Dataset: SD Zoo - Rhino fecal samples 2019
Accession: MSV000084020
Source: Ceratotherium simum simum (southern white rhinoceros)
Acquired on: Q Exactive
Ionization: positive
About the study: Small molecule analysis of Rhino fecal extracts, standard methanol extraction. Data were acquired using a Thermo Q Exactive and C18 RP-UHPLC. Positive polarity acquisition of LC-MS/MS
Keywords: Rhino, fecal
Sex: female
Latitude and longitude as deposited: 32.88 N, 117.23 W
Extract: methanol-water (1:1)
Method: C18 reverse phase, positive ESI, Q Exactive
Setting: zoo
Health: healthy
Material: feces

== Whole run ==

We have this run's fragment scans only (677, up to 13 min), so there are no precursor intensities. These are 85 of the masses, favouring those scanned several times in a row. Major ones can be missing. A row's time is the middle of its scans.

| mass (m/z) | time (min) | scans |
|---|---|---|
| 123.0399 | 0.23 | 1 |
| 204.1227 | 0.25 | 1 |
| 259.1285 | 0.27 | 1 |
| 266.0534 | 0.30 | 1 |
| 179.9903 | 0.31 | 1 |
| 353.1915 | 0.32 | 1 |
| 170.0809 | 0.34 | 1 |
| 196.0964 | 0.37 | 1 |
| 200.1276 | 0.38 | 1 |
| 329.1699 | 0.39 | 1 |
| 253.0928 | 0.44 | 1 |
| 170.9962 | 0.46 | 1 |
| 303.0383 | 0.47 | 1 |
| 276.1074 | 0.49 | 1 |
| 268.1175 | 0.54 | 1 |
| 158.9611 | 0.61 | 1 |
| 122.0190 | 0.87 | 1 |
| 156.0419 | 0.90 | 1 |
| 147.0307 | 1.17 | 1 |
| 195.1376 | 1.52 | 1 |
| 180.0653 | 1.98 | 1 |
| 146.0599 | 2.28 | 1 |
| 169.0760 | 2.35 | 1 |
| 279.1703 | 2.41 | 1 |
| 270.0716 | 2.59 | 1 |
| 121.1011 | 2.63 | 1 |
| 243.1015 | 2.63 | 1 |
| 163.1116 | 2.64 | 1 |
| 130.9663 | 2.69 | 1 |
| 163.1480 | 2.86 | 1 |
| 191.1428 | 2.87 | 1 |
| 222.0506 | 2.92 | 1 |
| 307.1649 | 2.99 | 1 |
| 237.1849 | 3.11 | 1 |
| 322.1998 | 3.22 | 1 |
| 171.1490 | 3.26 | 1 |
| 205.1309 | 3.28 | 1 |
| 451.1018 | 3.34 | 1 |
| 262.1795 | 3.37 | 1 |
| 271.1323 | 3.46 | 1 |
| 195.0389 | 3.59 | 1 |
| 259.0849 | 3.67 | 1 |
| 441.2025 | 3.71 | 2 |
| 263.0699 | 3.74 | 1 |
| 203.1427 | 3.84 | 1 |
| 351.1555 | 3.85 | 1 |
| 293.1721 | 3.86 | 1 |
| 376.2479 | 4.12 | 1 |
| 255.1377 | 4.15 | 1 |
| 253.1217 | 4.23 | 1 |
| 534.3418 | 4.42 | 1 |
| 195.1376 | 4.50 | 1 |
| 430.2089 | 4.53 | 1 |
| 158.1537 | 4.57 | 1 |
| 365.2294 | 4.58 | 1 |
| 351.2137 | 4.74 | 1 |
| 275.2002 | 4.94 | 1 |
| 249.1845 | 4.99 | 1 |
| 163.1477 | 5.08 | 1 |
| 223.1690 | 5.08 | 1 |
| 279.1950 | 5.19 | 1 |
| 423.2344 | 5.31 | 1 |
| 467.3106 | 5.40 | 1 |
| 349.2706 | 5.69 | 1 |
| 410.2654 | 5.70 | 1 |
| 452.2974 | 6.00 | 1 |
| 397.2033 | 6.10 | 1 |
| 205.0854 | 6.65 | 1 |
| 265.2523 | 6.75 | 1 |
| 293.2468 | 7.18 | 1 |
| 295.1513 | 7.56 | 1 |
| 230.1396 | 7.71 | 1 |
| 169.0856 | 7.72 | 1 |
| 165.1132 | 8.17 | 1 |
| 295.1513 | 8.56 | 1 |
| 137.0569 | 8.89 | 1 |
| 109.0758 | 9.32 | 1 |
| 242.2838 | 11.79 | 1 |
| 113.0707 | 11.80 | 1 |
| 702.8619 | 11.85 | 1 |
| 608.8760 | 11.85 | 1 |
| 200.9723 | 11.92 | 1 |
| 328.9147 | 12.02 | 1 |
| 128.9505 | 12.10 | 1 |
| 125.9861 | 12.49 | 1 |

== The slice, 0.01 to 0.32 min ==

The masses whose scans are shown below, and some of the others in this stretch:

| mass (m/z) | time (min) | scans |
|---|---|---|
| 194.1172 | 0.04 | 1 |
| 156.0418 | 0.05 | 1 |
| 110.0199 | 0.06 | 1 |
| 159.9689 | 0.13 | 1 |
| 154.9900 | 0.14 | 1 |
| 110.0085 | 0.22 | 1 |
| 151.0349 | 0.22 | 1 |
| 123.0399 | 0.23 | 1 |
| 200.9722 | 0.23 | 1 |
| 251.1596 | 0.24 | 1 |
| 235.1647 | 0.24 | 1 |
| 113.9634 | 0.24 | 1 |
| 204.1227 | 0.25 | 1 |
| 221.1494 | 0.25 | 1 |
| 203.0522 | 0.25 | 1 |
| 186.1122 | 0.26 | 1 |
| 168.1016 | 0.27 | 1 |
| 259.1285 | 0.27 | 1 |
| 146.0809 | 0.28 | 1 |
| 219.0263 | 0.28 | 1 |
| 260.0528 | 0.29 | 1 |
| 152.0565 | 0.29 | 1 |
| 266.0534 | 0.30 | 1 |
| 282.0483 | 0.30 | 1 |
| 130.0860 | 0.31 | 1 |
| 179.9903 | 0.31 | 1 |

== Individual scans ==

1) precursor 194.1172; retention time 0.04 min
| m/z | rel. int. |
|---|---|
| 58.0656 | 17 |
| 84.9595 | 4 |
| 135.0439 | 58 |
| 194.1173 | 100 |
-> Tentatively (4-carboxyphenyl)methyl-trimethylazanium, C[N+](C)(C)Cc1ccc(C(=O)O)cc1 (C11H16NO2, [M]+). (p = 0.57).
Candidates for C11H16NO2 [M]+, with the chance of each: (4-carboxyphenyl)methyl-trimethylazanium, C[N+](C)(C)Cc1ccc(C(=O)O)cc1: 57%; (3-carboxyphenyl)methyl-trimethylazanium, C[N+](C)(C)Cc1cccc(C(=O)O)c1: 6%; other: 37%
Peaks: 58.0656 C3H8N+ (C8H8O2 lost); 135.0439 C8H7O2+ (C3H9N lost); 194.1173 C11H16NO2+ precursor

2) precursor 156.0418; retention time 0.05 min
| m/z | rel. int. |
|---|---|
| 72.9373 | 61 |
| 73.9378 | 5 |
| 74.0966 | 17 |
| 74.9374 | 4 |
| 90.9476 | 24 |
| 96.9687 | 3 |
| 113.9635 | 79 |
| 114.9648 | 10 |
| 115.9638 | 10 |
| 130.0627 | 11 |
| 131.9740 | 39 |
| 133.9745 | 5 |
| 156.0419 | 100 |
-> Likely inorganic or metal-containing ion. This scan alone may not settle the call. (p = 0.78)

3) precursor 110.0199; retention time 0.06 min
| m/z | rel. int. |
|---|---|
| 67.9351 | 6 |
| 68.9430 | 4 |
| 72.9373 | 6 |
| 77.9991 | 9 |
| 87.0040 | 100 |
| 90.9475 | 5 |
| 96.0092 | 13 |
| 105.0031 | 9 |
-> Likely inorganic or metal-containing ion. (p = 0.92)

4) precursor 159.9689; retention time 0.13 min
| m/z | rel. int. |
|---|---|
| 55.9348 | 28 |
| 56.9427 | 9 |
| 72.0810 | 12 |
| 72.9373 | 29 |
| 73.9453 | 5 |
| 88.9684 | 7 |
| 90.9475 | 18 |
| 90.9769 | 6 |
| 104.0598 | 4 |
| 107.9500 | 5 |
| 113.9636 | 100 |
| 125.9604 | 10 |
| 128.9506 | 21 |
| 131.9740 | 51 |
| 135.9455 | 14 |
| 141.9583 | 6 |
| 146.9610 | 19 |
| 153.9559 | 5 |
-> Likely inorganic or metal-containing ion. (p = 0.80)

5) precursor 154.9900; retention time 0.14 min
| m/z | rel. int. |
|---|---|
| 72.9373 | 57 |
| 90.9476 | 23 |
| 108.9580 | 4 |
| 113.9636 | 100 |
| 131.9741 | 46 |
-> Likely inorganic or metal-containing ion. (p = 0.80)

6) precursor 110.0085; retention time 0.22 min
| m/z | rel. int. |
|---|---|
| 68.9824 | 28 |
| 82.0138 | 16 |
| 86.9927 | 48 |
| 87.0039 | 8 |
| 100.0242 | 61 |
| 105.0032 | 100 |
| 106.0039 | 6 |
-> Probably not a sample metabolite as such: magnesium adduct ion, MgC3H4NO2+. (p = 0.96)

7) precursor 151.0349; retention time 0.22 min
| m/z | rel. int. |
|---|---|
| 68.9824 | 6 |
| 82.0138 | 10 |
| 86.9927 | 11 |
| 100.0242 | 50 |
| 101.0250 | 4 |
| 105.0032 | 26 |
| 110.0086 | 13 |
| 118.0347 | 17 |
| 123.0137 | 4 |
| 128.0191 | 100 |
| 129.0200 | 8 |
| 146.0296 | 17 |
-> Probably not a sample metabolite as such: magnesium adduct ion, MgC5H7N2O2+. (p = 0.79)

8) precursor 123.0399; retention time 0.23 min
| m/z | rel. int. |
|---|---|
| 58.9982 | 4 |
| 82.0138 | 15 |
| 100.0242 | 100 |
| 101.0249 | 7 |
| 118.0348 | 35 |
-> Probably not a sample metabolite as such: magnesium adduct ion, MgC4H7N2O+. (p = 0.89)

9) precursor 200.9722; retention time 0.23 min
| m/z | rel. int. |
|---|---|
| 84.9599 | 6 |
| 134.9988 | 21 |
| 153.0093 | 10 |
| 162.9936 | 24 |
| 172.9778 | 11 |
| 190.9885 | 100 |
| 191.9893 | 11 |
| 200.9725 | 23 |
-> Probably not a sample metabolite as such: magnesium adduct ion, MgC8H3NO2S+. (p = 0.62)

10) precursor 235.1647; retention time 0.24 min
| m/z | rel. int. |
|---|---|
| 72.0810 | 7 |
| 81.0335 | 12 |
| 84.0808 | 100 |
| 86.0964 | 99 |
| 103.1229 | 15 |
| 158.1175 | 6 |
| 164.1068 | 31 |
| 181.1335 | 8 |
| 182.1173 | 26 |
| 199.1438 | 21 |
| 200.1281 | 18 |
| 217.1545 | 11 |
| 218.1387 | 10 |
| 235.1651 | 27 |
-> Ion formula C10H23N2O4+; adduct and structure open. (p = 1.00).
Peaks: 72.0810 C4H10N+ (C6H13NO4 lost); 81.0335 C5H5O+; 84.0808 C5H10N+ (C5H13NO4 lost); 86.0964 C5H12N+ (C5H11NO4 lost); 103.1229 C5H15N2+ (C5H8O4 lost); 158.1175 C8H16NO2+ (C2H7NO2 lost); 164.1068 C10H14NO+; 181.1335 C10H17N2O+ (3 H2O lost); 182.1173 C10H16NO2+ (2 H2O + NH3 lost); 199.1438 C10H19N2O2+ (2 H2O lost); 200.1281 C10H18NO3+ (H2O + NH3 lost); 217.1545 C10H21N2O3+ (H2O lost); 218.1387 C10H20NO4+ (NH3 lost); 235.1651 C10H23N2O4+ precursor

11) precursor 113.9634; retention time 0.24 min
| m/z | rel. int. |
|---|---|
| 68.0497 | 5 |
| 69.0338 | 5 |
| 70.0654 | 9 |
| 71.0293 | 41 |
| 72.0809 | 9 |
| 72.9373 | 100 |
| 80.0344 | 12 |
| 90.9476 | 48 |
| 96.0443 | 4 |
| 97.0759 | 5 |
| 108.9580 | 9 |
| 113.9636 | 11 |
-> Probably not a sample metabolite as such: iron adduct ion, FeC2H4NO+. (p = 0.97)

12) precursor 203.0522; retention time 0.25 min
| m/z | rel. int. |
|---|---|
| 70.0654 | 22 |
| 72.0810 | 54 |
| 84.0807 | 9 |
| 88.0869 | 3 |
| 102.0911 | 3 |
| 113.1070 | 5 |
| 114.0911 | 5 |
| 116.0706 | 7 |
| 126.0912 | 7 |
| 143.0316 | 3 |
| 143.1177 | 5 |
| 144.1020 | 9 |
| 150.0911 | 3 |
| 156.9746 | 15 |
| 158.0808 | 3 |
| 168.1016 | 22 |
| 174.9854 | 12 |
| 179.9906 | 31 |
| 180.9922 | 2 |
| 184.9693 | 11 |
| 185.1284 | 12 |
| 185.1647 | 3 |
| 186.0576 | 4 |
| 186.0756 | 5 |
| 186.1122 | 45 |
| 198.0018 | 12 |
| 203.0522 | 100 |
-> Unknown.

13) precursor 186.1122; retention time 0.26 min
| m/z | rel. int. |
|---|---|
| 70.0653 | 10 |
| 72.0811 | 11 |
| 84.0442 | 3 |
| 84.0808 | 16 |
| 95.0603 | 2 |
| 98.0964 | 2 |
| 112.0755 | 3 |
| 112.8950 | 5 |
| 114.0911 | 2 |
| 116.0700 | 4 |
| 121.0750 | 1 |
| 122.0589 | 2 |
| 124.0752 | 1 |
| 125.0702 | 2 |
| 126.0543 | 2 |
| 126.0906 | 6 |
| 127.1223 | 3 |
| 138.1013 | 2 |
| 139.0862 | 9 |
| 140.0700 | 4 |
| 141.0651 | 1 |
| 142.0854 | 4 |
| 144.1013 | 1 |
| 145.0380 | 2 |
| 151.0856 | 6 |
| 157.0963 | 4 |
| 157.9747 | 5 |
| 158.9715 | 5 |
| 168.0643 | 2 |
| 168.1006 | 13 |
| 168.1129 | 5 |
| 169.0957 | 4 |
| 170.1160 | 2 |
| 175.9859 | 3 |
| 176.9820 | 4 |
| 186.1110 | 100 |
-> Ion formula C9H16NO3+; adduct and structure open. May be an in-source fragment.

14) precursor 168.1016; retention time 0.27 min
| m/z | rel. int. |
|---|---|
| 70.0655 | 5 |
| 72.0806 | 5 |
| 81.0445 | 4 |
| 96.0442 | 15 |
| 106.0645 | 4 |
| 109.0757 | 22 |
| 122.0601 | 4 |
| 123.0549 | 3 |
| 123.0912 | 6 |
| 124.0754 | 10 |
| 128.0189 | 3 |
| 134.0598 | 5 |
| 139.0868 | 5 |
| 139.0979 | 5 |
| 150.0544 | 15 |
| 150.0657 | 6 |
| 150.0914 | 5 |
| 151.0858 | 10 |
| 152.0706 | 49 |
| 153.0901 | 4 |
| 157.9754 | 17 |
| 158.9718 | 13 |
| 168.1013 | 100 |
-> Ion formula C9H14NO2+; adduct and structure open. May be an in-source fragment. (p = 0.95).
Peaks: 70.0655 C4H8N+ (C5H6O2 lost); 72.0806 C4H10N+ (C5H4O2 lost); 96.0442 C5H6NO+ (C4H8O lost); 106.0645 C7H8N+ (C2H6O2 lost); 122.0601 C7H8NO+ (C2H6O lost); 124.0754 C7H10NO+ (C2H4O lost); 134.0598 C8H8NO+; 150.0914 C9H12NO+ (H2O lost); 152.0706 C8H10NO2+ (CH4 lost); 168.1013 C9H14NO2+ precursor

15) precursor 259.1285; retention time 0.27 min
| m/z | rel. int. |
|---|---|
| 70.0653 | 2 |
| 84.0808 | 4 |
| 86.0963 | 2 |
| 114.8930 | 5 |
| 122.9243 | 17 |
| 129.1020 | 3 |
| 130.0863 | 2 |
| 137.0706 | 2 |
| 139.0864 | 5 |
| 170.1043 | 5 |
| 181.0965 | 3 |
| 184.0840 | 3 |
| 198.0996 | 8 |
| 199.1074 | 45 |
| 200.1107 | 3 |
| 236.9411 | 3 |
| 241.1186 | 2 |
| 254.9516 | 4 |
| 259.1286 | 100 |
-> C11H19N2O5+; most likely C11H18N2O5 as [M+H]+. No structure assigned. (p = 0.94).
Peaks: 70.0653 C4H8N+ (C7H11NO5 lost); 84.0808 C5H10N+ (C6H9NO5 lost); 86.0963 C5H12N+ (C6H7NO5 lost); 129.1020 C6H13N2O+ (C5H6O4 lost); 130.0863 C6H12NO2+ (C5H7NO3 lost); 137.0706 C7H9N2O+ (C4H10O4 lost); 139.0864 C7H11N2O+ (C4H8O4 lost); 181.0965 C9H13N2O2+ (C2H6O3 lost); 198.0996 C9H14N2O3+•; 199.1074 C9H15N2O3+ (C2H4O2 lost); 241.1186 C11H17N2O4+ (H2O lost); 259.1286 C11H19N2O5+ precursor

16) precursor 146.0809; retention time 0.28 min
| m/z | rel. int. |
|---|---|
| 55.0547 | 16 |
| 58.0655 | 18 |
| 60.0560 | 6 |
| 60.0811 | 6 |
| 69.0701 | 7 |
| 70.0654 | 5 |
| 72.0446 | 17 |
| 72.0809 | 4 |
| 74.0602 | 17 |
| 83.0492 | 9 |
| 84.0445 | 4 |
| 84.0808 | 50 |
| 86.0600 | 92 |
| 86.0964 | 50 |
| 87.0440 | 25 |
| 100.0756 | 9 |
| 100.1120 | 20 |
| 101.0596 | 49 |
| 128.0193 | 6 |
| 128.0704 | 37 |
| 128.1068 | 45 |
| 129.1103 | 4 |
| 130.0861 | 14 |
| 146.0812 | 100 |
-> C6H12NO3+; most likely C6H11NO3 as [M+H]+. No structure assigned. (p = 0.86).
Candidates for C6H11NO3 [M+H]+, with the chance of each: 4-acetamidobutanoate, CC(=O)NCCCC(=O)O: 15%; other: 85%
Peaks: 55.0547 C4H7+ (C2H5NO3 lost); 58.0655 C3H8N+ (C3H4O3 lost); 60.0811 C3H10N+ (C3H2O3 lost); 69.0701 C5H9+ (CH3NO3 lost); 70.0654 C4H8N+ (C2H4O3 lost); 72.0446 C3H6NO+ (C3H6O2 lost); 72.0809 C4H10N+ (C2H2O3 lost); 74.0602 C3H8NO+ (C3H4O2 lost); 83.0492 C5H7O+ (CH5NO2 lost); 84.0445 C4H6NO+ (C2H6O2 lost); 84.0808 C5H10N+ (CH2O3 lost); 86.0600 C4H8NO+ (C2H4O2 lost); 87.0440 C4H7O2+ (C2H5NO lost); 100.0756 C5H10NO+ (CH2O2 lost); 101.0596 C5H9O2+ (CH3NO lost); 128.0704 C6H10NO2+ (H2O lost); 146.0812 C6H12NO3+ precursor

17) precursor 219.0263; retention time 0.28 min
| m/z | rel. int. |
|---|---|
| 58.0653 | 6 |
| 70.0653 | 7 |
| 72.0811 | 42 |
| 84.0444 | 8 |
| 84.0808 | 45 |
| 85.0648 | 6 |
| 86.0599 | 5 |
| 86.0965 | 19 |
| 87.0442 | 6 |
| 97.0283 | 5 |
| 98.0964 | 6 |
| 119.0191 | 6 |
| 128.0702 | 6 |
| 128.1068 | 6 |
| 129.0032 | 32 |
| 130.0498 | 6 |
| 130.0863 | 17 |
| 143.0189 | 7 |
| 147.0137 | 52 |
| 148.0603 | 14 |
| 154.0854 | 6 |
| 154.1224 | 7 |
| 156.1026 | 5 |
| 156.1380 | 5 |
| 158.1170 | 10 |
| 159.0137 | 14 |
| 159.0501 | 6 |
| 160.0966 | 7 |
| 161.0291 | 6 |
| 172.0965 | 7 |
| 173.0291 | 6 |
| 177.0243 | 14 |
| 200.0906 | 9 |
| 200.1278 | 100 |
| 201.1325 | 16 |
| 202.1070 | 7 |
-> Fragments with one fitting formula: 130.0498 C5H8NO3+, 86.0599 C4H8NO+, 84.0444 C4H6NO+, 70.0653 C4H8N+, 58.0653 C3H8N+.

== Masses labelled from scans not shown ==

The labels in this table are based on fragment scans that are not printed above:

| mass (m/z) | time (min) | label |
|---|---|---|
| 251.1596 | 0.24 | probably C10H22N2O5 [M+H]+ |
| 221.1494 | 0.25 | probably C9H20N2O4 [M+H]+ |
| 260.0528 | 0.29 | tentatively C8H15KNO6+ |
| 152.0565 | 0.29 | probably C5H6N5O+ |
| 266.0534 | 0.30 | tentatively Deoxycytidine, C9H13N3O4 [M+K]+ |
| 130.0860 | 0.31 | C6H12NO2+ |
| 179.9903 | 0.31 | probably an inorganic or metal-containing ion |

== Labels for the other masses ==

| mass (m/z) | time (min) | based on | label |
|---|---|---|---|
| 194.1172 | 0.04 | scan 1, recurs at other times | tentatively (4-carboxyphenyl)methyl-trimethylazanium, C11H16NO2 [M]+, usually a lab contaminant (perhaps background, or a peak's tail) |
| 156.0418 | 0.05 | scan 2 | probably an inorganic or metal-containing ion |
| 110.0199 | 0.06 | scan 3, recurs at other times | probably an inorganic or metal-containing ion (perhaps background, or a peak's tail) |
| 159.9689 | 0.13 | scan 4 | probably an inorganic or metal-containing ion |
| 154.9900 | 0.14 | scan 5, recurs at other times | probably an inorganic or metal-containing ion (perhaps background, or a peak's tail) |
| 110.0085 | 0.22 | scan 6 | probably a magnesium adduct ion |
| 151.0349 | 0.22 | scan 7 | probably a magnesium adduct ion |
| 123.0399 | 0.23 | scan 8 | probably a magnesium adduct ion |
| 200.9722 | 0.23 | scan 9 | probably a magnesium adduct ion |
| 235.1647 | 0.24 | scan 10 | C10H23N2O4+ |
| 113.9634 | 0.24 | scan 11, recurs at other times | probably an iron adduct ion (perhaps background, or a peak's tail) |
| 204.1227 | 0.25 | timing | probably [M+H-NH3]+ of the molecule that gives 221.1494 (C9H20N2O4) |
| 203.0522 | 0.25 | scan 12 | unknown |
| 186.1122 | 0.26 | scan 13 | probably C9H16NO3+ |
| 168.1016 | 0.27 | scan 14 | C9H14NO2+ |
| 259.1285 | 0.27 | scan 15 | probably C11H18N2O5 [M+H]+ |
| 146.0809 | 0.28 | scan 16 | probably C6H11NO3 [M+H]+ |
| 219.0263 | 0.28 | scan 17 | unknown |
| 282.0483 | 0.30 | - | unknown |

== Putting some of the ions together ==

- At 0.25 min, 2 masses probably come from one molecule, C9H20N2O4: 221.1494 [M+H]+ and 204.1227 [M+H-NH3]+.